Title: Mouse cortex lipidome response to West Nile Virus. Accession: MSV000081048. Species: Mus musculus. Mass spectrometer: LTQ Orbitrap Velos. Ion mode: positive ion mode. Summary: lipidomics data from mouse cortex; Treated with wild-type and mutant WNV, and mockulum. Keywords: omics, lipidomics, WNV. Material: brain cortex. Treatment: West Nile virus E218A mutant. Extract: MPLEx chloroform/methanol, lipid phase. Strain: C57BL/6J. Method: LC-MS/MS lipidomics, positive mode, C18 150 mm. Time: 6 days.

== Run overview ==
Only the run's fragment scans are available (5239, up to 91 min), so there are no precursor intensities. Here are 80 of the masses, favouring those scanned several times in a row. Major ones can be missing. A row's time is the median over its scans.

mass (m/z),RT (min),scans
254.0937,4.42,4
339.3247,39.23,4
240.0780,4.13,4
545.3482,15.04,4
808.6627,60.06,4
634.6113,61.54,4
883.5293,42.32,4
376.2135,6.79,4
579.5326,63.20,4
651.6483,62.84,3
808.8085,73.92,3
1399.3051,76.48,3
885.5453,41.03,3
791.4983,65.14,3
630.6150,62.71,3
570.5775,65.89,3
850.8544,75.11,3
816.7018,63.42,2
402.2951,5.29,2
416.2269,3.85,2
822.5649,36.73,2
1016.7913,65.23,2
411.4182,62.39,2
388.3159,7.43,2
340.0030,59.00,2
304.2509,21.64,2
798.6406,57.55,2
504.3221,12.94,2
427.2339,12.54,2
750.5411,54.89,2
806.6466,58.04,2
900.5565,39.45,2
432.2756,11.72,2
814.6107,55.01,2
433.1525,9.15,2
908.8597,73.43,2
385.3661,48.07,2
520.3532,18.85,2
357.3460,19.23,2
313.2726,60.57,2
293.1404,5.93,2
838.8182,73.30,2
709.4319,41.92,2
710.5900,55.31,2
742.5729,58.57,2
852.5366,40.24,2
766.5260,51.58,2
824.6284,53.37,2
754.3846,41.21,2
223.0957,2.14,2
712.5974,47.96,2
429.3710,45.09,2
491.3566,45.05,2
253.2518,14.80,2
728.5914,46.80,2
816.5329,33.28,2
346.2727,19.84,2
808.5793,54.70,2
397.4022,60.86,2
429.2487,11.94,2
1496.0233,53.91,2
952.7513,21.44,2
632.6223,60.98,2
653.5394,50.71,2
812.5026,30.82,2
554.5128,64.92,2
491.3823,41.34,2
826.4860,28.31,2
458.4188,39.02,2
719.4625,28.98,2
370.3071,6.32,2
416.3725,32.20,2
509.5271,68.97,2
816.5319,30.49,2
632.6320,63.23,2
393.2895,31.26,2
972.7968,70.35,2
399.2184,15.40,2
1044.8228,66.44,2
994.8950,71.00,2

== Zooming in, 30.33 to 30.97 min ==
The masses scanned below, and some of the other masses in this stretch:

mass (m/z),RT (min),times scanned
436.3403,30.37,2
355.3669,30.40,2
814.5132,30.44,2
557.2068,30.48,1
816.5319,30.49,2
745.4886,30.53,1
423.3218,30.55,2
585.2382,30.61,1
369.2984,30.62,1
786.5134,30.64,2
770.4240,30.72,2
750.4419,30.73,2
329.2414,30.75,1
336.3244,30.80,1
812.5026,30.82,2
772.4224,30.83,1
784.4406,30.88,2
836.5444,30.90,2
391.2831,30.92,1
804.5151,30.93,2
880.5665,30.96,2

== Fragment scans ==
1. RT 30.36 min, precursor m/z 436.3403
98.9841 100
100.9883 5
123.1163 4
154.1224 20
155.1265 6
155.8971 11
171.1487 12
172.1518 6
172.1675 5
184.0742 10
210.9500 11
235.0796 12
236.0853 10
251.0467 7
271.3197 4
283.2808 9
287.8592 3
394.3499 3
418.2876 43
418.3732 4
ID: Tentative composition C26H46NO4+. A better scan would help confirm this. Much of the strong signal is not assigned to this ion.

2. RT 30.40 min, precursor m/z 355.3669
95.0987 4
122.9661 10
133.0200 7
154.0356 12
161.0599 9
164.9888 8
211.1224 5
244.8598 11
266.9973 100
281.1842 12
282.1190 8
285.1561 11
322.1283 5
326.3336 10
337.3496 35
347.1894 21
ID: Likely siloxane background ion. A better scan would help confirm this. Confidence 0.93.

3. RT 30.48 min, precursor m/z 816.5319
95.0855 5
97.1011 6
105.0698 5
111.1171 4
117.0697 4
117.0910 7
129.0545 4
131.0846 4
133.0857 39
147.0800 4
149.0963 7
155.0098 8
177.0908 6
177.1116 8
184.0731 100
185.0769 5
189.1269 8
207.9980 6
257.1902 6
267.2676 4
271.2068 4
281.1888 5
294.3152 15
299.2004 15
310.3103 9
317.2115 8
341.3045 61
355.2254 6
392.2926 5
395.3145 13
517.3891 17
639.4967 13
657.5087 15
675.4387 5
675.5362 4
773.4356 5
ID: By mass alone: 149.0963 C10H13O+, 133.0857 C6H13O3+, 117.0910 C6H13O2+, 105.0698 C8H9+, 97.1011 C7H13+. No formula scored well. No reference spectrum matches.

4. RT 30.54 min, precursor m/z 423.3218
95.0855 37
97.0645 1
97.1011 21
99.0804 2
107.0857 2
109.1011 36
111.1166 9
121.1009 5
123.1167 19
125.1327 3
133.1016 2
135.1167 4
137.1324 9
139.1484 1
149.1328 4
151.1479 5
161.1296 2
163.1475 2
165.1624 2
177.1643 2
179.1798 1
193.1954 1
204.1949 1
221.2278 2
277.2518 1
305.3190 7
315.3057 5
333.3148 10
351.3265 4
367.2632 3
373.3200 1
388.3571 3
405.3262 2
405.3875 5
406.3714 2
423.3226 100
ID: Tentative composition C27H44NaO2+. Another ion of the same compound would help confirm this. Confidence 0.60.
Peak assignments: m/z 423.3226 precursor; m/z 351.3265 C23H43O2+; m/z 333.3148 C23H41O+; m/z 315.3057 C23H39+; m/z 177.1643 C13H21+; m/z 163.1475 C12H19+; m/z 151.1479 C11H19+; m/z 149.1328 C11H17+; m/z 137.1324 C10H17+; m/z 135.1167 C10H15+; m/z 133.1016 C10H13+; m/z 125.1327 C9H17+; m/z 123.1167 C9H15+; m/z 121.1009 C9H13+; m/z 111.1166 C8H15+; m/z 109.1011 C8H13+; m/z 107.0857 C8H11+; m/z 99.0804 C6H11O+; m/z 97.1011 C7H13+; m/z 95.0855 C7H11+

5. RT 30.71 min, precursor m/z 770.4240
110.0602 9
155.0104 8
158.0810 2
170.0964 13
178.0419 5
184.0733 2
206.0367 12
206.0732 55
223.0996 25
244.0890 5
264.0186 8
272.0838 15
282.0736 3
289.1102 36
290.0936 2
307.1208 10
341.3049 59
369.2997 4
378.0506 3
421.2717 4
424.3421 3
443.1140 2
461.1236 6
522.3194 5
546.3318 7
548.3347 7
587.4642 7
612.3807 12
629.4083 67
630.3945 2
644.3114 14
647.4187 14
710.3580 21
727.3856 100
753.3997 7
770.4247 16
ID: Mass differences fit C2H8NO4P to 629.4083. By mass alone: 170.0964 C12H12N+, 110.0602 C6H8NO+. No formula scored well. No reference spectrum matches.

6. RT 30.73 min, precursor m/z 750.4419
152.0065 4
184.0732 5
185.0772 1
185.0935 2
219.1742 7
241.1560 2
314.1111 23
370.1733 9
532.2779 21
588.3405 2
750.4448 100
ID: Likely formula C44H61N3O6 ([M+Na]+, ion C44H61N3NaO6+). Confidence 0.86.
Peak assignments: m/z 750.4448 precursor; m/z 532.2779 C29H39N3NaO5+; m/z 370.1733 C18H25N3NaO4+; m/z 314.1111 C14H17N3NaO4+; m/z 241.1560 C15H22NaO+; m/z 219.1742 C15H23O+; m/z 185.0935 C11H14NaO+; m/z 152.0065 C3H3N3NaO3+
Candidates for C44H61N3O6 [M+Na]+, with the chance of each: CC(C)(C)c1cc(Cn2c(=O)n(Cc3cc(C(C)(C)C)c(O)c(C(C)(C)C)c3)c(=O)n(Cc3cc(C(C)(C)C)c(O)c(C(C)(C)C)c3)c2=O)ccc1O, p=0.24; CCCCc1cc(O)ccc1Cn1c(=O)n(Cc2cc(CCCC)c(O)c(CCCC)c2)c(=O)n(Cc2cc(CCCC)c(O)c(CCCC)c2)c1=O, p=0.03; not listed, p=0.73

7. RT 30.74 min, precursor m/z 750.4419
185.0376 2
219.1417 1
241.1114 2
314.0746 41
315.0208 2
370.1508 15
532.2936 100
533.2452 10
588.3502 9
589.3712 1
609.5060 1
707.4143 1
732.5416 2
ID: Likely formula C44H61N3O6 ([M+Na]+, ion C44H61N3NaO6+). A better scan would help confirm this. Confidence 0.80.
Peak assignments: m/z 532.2936 C33H39N3NaO2+; m/z 370.1508 C21H21N3NaO2+; m/z 314.0746 C13H13N3NaO5+
Candidates for C44H61N3O6 [M+Na]+, with the chance of each: CC(C)(C)c1cc(Cn2c(=O)n(Cc3cc(C(C)(C)C)c(O)c(C(C)(C)C)c3)c(=O)n(Cc3cc(C(C)(C)C)c(O)c(C(C)(C)C)c3)c2=O)ccc1O, p=0.17; not listed, p=0.83

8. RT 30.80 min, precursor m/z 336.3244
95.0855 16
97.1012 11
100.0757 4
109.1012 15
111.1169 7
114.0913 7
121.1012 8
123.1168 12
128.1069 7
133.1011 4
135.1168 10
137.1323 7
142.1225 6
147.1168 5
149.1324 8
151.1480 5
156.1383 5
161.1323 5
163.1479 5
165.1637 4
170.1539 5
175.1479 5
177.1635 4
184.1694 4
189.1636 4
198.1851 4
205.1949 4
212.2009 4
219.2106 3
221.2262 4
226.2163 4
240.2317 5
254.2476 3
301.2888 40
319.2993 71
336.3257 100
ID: The ion is C22H42NO+. Confidence 0.99.
Peak assignments: m/z 336.3257 precursor; m/z 319.2993 C22H39O+; m/z 301.2888 C22H37+; m/z 254.2476 C16H32NO+; m/z 240.2317 C15H30NO+; m/z 226.2163 C14H28NO+; m/z 221.2262 C16H29+; m/z 219.2106 C16H27+; m/z 212.2009 C13H26NO+; m/z 205.1949 C15H25+; m/z 198.1851 C12H24NO+; m/z 184.1694 C11H22NO+; m/z 177.1635 C13H21+; m/z 175.1479 C13H19+; m/z 170.1539 C10H20NO+; m/z 165.1637 C12H21+; m/z 163.1479 C12H19+; m/z 161.1323 C12H17+; m/z 156.1383 C9H18NO+; m/z 151.1480 C11H19+; m/z 149.1324 C11H17+; m/z 147.1168 C11H15+; m/z 142.1225 C8H16NO+; m/z 137.1323 C10H17+; m/z 135.1168 C10H15+; m/z 133.1011 C10H13+; m/z 128.1069 C7H14NO+; m/z 123.1168 C9H15+; m/z 121.1012 C9H13+; m/z 114.0913 C6H12NO+; m/z 111.1169 C8H15+; m/z 109.1012 C8H13+; m/z 100.0757 C5H10NO+; m/z 97.1012 C7H13+; m/z 95.0855 C7H11+

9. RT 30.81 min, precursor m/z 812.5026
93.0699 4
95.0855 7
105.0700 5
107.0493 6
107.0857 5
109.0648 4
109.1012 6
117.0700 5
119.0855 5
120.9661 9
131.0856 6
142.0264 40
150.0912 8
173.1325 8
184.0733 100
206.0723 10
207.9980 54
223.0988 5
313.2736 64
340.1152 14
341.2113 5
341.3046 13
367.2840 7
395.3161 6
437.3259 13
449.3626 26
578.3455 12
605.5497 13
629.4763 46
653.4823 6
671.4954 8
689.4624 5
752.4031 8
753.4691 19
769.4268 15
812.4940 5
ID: By mass alone: 173.1325 C13H17+, 150.0912 C9H12NO+, 131.0856 C10H11+, 119.0855 C9H11+, 117.0700 C9H9+, 109.1012 C8H13+, 107.0857 C8H11+, 107.0493 C7H7O+, 95.0855 C7H11+. No formula scored well. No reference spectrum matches.

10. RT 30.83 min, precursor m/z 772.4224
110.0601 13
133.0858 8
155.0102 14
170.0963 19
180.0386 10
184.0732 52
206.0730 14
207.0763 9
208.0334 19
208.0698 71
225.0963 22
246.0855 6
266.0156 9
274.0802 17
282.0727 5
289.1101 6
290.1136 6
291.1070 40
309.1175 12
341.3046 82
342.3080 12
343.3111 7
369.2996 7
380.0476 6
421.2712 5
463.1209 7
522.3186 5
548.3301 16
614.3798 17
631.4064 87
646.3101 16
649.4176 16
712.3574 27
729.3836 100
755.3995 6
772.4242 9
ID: Mass differences fit C2H8NO4P to 631.4064. By mass alone: 170.0963 C12H12N+, 133.0858 C6H13O3+, 110.0601 C6H8NO+. No formula scored well. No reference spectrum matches.

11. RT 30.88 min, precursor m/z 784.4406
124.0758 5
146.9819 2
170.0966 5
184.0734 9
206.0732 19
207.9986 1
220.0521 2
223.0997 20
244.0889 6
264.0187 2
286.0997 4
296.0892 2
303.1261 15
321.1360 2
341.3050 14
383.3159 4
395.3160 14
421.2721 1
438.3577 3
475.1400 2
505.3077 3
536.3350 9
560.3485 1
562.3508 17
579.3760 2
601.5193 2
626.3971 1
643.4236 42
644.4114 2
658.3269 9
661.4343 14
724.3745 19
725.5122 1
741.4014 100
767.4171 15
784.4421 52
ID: Mass differences fit NH3 to 767.4171, C2H8NO4P to 643.4236. No formula scored well. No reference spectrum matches.

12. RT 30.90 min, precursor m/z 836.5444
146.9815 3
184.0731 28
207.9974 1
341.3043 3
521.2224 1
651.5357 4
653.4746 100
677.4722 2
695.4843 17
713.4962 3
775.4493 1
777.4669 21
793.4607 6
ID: Likely the lipid PS 40:6 (C46H78NO10P, [M+H]+). A better scan would help confirm this. Confidence 0.76.
Peak assignments: m/z 777.4669 C43H70O10P+; m/z 695.4843 C36H72O10P+; m/z 184.0731 C5H15NO4P+

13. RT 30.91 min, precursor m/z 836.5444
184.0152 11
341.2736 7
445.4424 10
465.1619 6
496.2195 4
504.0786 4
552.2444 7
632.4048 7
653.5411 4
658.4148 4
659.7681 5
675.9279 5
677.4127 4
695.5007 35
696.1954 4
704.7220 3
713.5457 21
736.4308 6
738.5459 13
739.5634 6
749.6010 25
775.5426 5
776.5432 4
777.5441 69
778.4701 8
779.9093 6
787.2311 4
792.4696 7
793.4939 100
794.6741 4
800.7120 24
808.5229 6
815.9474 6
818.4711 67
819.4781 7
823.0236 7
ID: Tentative composition C46H79NO10P+. A better scan would help confirm this.

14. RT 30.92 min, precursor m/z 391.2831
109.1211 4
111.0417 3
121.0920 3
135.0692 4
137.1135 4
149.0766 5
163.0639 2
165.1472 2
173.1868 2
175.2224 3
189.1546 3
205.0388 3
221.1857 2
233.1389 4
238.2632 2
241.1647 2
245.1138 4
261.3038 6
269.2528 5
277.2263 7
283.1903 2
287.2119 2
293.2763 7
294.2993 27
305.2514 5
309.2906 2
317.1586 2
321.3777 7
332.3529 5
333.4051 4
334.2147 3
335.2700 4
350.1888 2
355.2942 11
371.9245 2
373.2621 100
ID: Tentative composition C24H39O4+. A better scan would help confirm this. Much of the strong signal is not assigned to this ion.

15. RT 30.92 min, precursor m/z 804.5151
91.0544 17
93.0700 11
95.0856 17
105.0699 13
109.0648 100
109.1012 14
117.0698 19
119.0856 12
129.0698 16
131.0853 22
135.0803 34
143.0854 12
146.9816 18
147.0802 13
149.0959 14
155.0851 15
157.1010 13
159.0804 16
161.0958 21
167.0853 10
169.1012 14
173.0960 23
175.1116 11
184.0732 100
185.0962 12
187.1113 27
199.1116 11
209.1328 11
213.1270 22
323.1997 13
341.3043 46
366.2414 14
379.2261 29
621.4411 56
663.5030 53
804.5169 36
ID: Tentative composition C45H75NO9P+. Confidence 0.80.
Peak assignments: m/z 804.5169 precursor; m/z 621.4411 C40H62O3P+; m/z 379.2261 C25H31O3+; m/z 341.3043 C21H41O3+; m/z 323.1997 C22H27O2+; m/z 213.1270 C15H17O+; m/z 209.1328 C16H17+; m/z 199.1116 C14H15O+; m/z 187.1113 C13H15O+; m/z 185.0962 C13H13O+; m/z 184.0732 C5H15NO4P+; m/z 175.1116 C12H15O+; m/z 173.0960 C12H13O+; m/z 169.1012 C13H13+; m/z 167.0853 C13H11+; m/z 161.0958 C11H13O+; m/z 159.0804 C11H11O+; m/z 157.1010 C12H13+; m/z 155.0851 C12H11+; m/z 149.0959 C10H13O+; m/z 147.0802 C10H11O+; m/z 143.0854 C11H11+; m/z 135.0803 C9H11O+; m/z 131.0853 C10H11+; m/z 129.0698 C10H9+; m/z 119.0856 C9H11+; m/z 117.0698 C9H9+; m/z 109.1012 C8H13+; m/z 109.0648 C7H9O+; m/z 105.0699 C8H9+; m/z 95.0856 C7H11+; m/z 93.0700 C7H9+; m/z 91.0544 C7H7+

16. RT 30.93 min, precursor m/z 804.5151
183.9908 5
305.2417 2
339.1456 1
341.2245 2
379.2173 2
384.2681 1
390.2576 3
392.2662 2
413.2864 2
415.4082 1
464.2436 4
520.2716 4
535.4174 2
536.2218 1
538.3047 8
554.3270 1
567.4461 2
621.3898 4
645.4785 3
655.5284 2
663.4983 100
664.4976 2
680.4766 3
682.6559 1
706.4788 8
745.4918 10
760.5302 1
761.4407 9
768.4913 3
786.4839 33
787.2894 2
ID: Tentative composition C45H75NO9P+. A better scan would help confirm this. Confidence 0.78.
Peak assignments: m/z 786.4839 C45H71O9P+•; m/z 706.4788 C40H69NO7P+; m/z 663.4983 C43H67O5+; m/z 621.3898 C35H58O7P+

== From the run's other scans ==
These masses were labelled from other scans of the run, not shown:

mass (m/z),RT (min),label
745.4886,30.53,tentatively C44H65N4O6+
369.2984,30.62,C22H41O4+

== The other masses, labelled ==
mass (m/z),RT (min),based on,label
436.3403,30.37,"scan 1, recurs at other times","tentatively C26H46NO4+ (the spectrum may be mixed) (perhaps background, or a peak's tail)"
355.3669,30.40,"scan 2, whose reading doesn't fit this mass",unknown
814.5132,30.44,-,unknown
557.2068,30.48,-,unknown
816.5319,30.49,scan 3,unknown
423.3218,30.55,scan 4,tentatively C27H44NaO2+
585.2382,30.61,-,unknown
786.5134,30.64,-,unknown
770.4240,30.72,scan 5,unknown
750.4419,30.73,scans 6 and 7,probably C44H61N3O6 [M+Na]+
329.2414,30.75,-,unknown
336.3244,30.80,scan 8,C22H42NO+
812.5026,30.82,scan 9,unknown
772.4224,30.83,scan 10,unknown
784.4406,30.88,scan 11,unknown
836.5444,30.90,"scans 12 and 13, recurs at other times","likely PS 40:6, C46H78NO10P [M+H]+ (perhaps background, or a peak's tail)"
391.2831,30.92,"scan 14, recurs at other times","tentatively C24H39O4+ (the spectrum may be mixed) (perhaps background, or a peak's tail)"
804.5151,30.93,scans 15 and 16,tentatively C45H75NO9P+
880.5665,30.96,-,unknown